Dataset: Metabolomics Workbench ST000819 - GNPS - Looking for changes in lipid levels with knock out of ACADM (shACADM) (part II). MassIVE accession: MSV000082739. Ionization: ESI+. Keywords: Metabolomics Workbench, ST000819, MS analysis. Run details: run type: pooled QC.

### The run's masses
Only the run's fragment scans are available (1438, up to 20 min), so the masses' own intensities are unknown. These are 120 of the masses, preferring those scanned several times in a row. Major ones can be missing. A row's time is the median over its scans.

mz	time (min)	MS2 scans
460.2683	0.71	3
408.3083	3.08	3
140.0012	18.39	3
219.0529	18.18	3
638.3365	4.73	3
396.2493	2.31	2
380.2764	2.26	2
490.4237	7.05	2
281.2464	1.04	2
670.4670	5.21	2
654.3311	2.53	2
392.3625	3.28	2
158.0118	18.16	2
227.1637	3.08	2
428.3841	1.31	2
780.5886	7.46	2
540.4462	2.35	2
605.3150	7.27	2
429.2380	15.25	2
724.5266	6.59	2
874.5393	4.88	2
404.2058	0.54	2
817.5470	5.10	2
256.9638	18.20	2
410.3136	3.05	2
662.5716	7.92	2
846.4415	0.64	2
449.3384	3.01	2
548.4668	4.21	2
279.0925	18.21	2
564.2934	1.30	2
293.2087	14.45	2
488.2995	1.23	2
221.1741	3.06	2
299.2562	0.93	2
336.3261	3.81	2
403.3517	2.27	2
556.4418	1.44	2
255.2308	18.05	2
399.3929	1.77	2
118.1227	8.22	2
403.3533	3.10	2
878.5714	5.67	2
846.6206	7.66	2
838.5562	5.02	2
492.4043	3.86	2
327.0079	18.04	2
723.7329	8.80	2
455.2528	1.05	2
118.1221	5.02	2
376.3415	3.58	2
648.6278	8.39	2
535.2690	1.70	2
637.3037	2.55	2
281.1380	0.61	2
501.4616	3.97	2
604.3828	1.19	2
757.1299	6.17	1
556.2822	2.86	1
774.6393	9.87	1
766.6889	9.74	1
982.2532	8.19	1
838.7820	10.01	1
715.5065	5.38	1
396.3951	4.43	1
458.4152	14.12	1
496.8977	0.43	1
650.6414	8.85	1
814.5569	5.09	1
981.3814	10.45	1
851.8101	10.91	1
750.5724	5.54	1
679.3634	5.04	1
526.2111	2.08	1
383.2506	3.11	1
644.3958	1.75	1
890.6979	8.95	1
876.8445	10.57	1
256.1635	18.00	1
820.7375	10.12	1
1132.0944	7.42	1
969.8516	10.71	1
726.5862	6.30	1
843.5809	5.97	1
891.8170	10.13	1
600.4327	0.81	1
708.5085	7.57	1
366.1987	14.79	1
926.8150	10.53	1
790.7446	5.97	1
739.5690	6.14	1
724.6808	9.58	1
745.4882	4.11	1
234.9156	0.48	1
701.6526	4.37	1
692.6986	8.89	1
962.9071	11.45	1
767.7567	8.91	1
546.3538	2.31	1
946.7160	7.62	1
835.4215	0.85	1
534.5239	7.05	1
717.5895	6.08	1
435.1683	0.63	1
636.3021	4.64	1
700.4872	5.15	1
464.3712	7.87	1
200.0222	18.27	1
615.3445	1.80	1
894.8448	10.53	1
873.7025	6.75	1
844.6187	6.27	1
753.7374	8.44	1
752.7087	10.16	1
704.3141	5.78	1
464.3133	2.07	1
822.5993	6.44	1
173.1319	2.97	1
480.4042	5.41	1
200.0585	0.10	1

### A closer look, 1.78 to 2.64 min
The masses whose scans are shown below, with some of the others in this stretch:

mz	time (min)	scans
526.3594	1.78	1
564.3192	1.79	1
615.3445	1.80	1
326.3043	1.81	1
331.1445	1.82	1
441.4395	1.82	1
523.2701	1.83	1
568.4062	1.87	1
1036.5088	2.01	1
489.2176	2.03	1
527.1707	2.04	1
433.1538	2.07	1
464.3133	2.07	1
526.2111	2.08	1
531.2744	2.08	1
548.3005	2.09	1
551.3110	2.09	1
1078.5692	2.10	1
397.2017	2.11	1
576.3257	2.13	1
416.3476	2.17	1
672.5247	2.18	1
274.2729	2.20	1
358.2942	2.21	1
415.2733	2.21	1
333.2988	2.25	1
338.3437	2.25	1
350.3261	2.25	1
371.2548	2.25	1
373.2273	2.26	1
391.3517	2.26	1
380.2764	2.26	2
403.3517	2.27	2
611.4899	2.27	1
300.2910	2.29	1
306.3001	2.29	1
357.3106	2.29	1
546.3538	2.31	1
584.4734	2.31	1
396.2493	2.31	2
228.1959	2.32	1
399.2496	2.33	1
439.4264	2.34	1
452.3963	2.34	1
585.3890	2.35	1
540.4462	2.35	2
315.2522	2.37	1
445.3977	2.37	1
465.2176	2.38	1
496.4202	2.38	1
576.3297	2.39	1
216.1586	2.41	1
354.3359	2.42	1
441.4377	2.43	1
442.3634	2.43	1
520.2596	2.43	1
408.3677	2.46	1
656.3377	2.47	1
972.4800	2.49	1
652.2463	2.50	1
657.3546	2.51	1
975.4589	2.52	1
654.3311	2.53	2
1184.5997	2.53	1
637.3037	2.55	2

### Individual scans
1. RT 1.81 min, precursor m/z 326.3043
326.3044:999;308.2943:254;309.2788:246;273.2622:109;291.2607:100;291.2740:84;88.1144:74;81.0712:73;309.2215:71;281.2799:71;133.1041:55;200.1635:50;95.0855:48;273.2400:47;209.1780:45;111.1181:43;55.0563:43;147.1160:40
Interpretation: Ion formula C20H40NO2+; adduct and structure open.

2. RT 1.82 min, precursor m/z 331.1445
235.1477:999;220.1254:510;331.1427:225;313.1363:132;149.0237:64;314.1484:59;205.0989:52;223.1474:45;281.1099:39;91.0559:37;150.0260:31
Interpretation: Ranked ion formulas (unconfirmed): C19H24O3P+ 0.38.

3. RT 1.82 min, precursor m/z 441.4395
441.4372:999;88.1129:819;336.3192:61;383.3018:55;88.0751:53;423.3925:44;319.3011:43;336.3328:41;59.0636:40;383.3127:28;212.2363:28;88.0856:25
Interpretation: By mass alone: 88.1129 C5H14N+, 88.0751 C4H10NO+. Ranked ion formulas (unconfirmed): C27H57N2O2+ 0.19.

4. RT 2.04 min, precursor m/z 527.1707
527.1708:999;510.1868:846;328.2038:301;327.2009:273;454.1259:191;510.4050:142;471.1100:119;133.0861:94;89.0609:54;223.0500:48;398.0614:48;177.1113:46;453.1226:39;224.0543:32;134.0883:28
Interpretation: Best ion formula, uncertain: C23H38KO7P2+. Another ion of the same compound would help confirm this.

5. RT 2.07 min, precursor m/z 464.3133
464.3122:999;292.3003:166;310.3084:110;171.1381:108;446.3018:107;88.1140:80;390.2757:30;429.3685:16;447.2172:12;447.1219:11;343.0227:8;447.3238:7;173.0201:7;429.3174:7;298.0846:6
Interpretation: Probably LPE O-18:2, C23H46NO6P, as [M+H]+. (p = 0.83).
Peaks:
  171.1381 = C10H19O2+
  173.0201 = C3H10O6P+
  292.3003 = C20H38N+
  390.2757 = C20H41NO4P+ (loss of C3H6O2)
  446.3018 = C23H45NO5P+ (loss of H2O)
  464.3122 = C23H47NO6P+ (precursor)

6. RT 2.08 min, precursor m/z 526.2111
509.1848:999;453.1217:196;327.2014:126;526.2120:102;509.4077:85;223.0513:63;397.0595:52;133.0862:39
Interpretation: Precursor loses NH3 to 509.1848.

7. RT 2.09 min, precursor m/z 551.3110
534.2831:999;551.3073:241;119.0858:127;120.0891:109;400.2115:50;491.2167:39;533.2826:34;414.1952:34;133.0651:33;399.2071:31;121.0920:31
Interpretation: By mass alone: 119.0858 C9H11+.

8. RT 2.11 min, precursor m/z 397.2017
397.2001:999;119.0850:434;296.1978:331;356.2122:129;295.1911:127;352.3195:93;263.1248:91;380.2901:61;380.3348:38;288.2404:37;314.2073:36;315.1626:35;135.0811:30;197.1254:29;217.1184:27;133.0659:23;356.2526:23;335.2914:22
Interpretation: Best ion formula, uncertain: C24H29O5+.

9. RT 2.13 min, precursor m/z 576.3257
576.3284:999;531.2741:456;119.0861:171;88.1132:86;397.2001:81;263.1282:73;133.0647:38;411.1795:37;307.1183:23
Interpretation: By mass alone: 119.0861 C9H11+. Ranked ion formulas (unconfirmed): C28H51NO9P+ 0.16.

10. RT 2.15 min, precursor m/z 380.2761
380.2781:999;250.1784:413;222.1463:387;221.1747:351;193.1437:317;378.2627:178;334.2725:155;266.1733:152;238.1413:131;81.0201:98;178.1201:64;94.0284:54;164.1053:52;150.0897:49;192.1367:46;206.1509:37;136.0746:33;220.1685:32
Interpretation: Precursor loses CH2O2 to 334.2725. Ranked ion formulas (unconfirmed): C20H39NNaO4+ 0.10.

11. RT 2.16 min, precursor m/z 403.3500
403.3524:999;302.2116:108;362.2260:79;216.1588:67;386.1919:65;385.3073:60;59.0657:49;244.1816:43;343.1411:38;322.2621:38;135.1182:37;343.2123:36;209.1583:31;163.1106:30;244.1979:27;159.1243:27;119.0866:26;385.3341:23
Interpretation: By mass alone: 119.0866 C9H11+.

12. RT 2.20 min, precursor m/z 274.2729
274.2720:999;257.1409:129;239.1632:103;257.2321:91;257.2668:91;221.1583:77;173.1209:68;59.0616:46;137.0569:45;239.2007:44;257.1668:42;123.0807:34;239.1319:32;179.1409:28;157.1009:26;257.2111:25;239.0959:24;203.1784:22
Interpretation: No confident match or formula.

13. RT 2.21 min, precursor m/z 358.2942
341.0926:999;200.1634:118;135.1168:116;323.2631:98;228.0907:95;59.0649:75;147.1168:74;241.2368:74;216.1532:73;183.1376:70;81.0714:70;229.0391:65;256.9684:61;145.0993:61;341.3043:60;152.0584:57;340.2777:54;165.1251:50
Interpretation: By mass alone: 147.1168 C11H15+, 135.1168 C10H15+.

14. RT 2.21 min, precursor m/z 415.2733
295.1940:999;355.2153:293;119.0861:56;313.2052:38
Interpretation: By mass alone: 119.0861 C9H11+. Ranked ion formulas (unconfirmed): C20H39N4O3S+ 0.08.

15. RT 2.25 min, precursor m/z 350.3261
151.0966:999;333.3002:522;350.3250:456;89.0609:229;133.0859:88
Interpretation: [M+NH4]+ of C19H40O4; a weak lead is 2-[2-(2-tridecoxyethoxy)ethoxy]ethanol, CCCCCCCCCCCCCOCCOCCOCCO or something close to it. (p = 0.51). Class: Organooxygen compounds.
Peaks:
  151.0966 = C6H15O4+
  333.3002 = C19H41O4+ (loss of NH3)
  350.3250 = C19H44NO4+ (precursor)

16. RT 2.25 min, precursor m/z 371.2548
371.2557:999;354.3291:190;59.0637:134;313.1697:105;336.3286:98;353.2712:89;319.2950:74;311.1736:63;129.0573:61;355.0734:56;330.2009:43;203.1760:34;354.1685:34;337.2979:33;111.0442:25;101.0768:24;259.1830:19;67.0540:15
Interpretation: Elutes with scan 15, and together they fit one molecule, C19H40O4, as [M+NH4]+ there and [M+K]+ here. That would make the ion C19H40KO4+.

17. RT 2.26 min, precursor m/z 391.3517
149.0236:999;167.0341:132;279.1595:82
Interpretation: Ion formula C21H47N2O4+; adduct and structure open. Another ion of the same compound would help confirm this.

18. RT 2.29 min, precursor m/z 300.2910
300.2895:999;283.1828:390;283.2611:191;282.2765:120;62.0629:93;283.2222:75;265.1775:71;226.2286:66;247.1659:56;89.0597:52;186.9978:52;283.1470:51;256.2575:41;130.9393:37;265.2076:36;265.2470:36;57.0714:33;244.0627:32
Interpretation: Ion formula C18H38NO2+; adduct and structure open. A better scan would help confirm this.

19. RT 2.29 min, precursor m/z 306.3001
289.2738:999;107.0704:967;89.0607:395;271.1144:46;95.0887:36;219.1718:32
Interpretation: Precursor loses NH3 to 289.2738. By mass alone: 107.0704 C4H11O3+, 89.0607 C4H9O2+. Possible markers: 89.0607 (polyethylene glycol unit).

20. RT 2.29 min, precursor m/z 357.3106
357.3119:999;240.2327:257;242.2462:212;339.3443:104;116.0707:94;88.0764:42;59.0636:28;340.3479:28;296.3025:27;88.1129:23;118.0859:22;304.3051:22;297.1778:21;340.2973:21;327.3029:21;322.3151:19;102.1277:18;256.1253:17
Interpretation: Best ion formula, uncertain: C20H41N2O3+. A better scan would help confirm this.

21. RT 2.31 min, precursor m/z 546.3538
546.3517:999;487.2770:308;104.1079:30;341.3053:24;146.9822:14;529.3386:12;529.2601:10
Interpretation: Probably LPC 18:0, C26H54NO7P, as [M+Na]+. (p = 0.73).
Peaks:
  104.1079 = C5H14NO+
  146.9822 = C2H5NaO4P+
  341.3053 = C21H41O3+
  487.2770 = C23H45NaO7P+ (loss of C3H9N)
  546.3517 = C26H54NNaO7P+ (precursor)

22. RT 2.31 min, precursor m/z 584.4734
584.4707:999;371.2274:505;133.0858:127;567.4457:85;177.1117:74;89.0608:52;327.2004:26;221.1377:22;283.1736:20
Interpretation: [M+NH4]+ of C30H62O9; a weak lead is CCCCCCCCCCCCCCOCCOCCOCCOCCOCCOCCOCCOCCO or something close to it. (p = 0.51). Class: Organooxygen compounds.
Peaks:
  133.0858 = C6H13O3+
  177.1117 = C8H17O4+
  221.1377 = C10H21O5+
  327.2004 = C14H31O8+
  371.2274 = C16H35O9+
  567.4457 = C30H63O9+ (loss of NH3)
  584.4707 = C30H66NO9+ (precursor)
Structure candidates for C30H62O9 [M+NH4]+, most likely first:
  CCCCCCCCCCCCCCOCCOCCOCCOCCOCCOCCOCCOCCO, p=39%
  CCCCCCCCCCCCC(C)OCCOCCOCCOCCOCCOCCOCCOCCO (in silico), p=5%
  something else, p=56%

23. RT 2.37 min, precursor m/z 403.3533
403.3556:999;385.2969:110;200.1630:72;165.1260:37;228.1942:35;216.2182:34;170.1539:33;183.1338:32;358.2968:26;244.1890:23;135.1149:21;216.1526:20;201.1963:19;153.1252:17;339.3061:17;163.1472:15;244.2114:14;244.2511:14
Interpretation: Precursor loses C2H7N to 358.2968.

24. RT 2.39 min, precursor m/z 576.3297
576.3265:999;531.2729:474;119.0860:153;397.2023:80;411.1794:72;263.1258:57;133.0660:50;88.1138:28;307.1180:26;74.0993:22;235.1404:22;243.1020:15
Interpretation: Precursor loses C2H7N to 531.2729. By mass alone: 119.0860 C9H11+.

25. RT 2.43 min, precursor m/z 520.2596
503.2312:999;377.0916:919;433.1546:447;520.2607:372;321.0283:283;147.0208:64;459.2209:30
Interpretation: Ranked ion formulas (unconfirmed): C33H34N3O3+ 0.33.

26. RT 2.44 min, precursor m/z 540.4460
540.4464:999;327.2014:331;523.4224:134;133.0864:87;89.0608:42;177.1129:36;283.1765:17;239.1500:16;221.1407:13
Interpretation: Likely formula C28H58O8 ([M+NH4]+, ion C28H62NO8+). (p = 0.87).
Peaks:
  239.1500 = C10H23O6+
  283.1765 = C12H27O7+
  327.2014 = C14H31O8+
  523.4224 = C28H59O8+ (loss of NH3)
  540.4464 = C28H62NO8+ (precursor)
Structure candidates for C28H58O8 [M+NH4]+, most likely first:
  CCCCCCCCCCCCCCOCCOCCOCCOCCOCCOCCOCCO, p=26%
  CCCCCCCCCCCCC(C)OCCOCCOCCOCCOCCOCCOCCO (in silico), p=6%
  something else, p=68%

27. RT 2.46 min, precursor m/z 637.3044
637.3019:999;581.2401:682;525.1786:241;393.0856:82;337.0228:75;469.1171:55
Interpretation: Best ion formula, uncertain: C33H51O8P2+. Another ion of the same compound would help confirm this. (p = 0.76).
Peaks:
  337.0228 = C11H15O8P2+
  393.0856 = C15H23O8P2+
  469.1171 = C21H27O8P2+
  525.1786 = C25H35O8P2+
  581.2401 = C29H43O8P2+ (loss of C4H8)
  637.3019 = C33H51O8P2+ (precursor)

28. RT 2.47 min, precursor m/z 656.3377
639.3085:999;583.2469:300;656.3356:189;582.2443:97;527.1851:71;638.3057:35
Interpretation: Best ion formula, uncertain: C33H54NO8P2+. The selected precursor is its M+2 isotope peak. (p = 0.69)

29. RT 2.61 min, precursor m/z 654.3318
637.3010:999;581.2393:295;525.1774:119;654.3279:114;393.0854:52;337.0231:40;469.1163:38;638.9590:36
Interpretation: Best ion formula, uncertain: C33H54NO8P2+. A better scan would help confirm this.

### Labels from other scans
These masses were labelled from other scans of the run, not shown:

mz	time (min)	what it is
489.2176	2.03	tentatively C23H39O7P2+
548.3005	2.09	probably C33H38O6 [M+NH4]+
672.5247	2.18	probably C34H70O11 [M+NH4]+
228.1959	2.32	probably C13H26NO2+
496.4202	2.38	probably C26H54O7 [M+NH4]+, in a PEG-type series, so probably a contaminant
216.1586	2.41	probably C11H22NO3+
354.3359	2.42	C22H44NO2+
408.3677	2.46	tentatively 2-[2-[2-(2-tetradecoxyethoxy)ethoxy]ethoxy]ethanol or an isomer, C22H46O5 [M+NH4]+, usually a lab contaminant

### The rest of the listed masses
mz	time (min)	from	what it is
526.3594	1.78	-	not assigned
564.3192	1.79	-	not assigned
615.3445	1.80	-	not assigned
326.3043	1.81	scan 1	probably C20H40NO2+
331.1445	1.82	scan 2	not assigned
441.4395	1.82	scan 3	not assigned
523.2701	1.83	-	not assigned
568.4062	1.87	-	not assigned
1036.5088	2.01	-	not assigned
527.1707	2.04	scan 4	tentatively C23H38KO7P2+
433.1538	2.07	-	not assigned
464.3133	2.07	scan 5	likely LPE O-18:2, C23H46NO6P [M+H]+
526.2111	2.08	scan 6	not assigned
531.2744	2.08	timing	probably [M+H]+ of the molecule that gives 548.3005 (C33H38O6)
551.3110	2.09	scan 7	not assigned
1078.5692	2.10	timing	probably [2M+NH4]+ of the molecule that gives 548.3005 (C33H38O6)
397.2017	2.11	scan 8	tentatively C24H29O5+
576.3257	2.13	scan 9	not assigned
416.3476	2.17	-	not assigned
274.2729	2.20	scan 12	not assigned
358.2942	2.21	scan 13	not assigned
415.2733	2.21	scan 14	not assigned
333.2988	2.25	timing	probably [M+H]+ of the molecule that gives 350.3261 (tentatively 2-[2-(2-tridecoxyethoxy)ethoxy]ethanol or an isomer), usually a lab contaminant
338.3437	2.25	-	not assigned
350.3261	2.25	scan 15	tentatively 2-[2-(2-tridecoxyethoxy)ethoxy]ethanol or an isomer, C19H40O4 [M+NH4]+, usually a lab contaminant
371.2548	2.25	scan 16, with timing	probably [M+K]+ of the molecule that gives 350.3261 (tentatively 2-[2-(2-tridecoxyethoxy)ethoxy]ethanol or an isomer), usually a lab contaminant
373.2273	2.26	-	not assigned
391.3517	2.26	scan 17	probably C21H47N2O4+
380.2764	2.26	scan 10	not assigned
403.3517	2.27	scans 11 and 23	not assigned
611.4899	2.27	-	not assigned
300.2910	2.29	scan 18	probably C18H38NO2+
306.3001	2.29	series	probably a PEG-type polymer or detergent, one of a series 44.026 Da apart in neutral mass
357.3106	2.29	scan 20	tentatively C20H41N2O3+
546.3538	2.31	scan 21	likely LPC 18:0, C26H54NO7P [M+Na]+
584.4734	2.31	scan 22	tentatively CCCCCCCCCCCCCCOCCOCCOCCOCCOCCOCCOCCOCCO or an isomer, C30H62O9 [M+NH4]+, usually a lab contaminant
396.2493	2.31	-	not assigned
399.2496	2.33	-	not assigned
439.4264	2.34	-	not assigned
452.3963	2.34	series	probably a PEG-type polymer or detergent, one of a series 44.026 Da apart in neutral mass
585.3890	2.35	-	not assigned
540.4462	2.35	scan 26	probably C28H58O8 [M+NH4]+, in a PEG-type series, so probably a contaminant
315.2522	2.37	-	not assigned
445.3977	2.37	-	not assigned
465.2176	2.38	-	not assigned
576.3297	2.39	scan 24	not assigned
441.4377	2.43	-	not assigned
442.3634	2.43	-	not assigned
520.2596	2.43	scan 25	not assigned
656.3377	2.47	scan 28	perhaps an isotope peak of C33H54NO8P2+
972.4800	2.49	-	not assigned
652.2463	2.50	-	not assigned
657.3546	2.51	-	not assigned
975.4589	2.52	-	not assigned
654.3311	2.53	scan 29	tentatively C33H54NO8P2+
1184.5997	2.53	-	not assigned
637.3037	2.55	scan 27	tentatively C33H51O8P2+

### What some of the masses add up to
- At 2.09 min, 3 masses probably come from one molecule, C33H38O6: 548.3005 [M+NH4]+, 531.2744 [M+H]+ and 1078.5692 [2M+NH4]+.
- At 2.25 min, 3 masses probably come from one molecule, tentatively 2-[2-(2-tridecoxyethoxy)ethoxy]ethanol or an isomer (C19H40O4), usually a lab contaminant: 350.3261 [M+NH4]+, 333.2988 [M+H]+ and 371.2548 [M+K]+.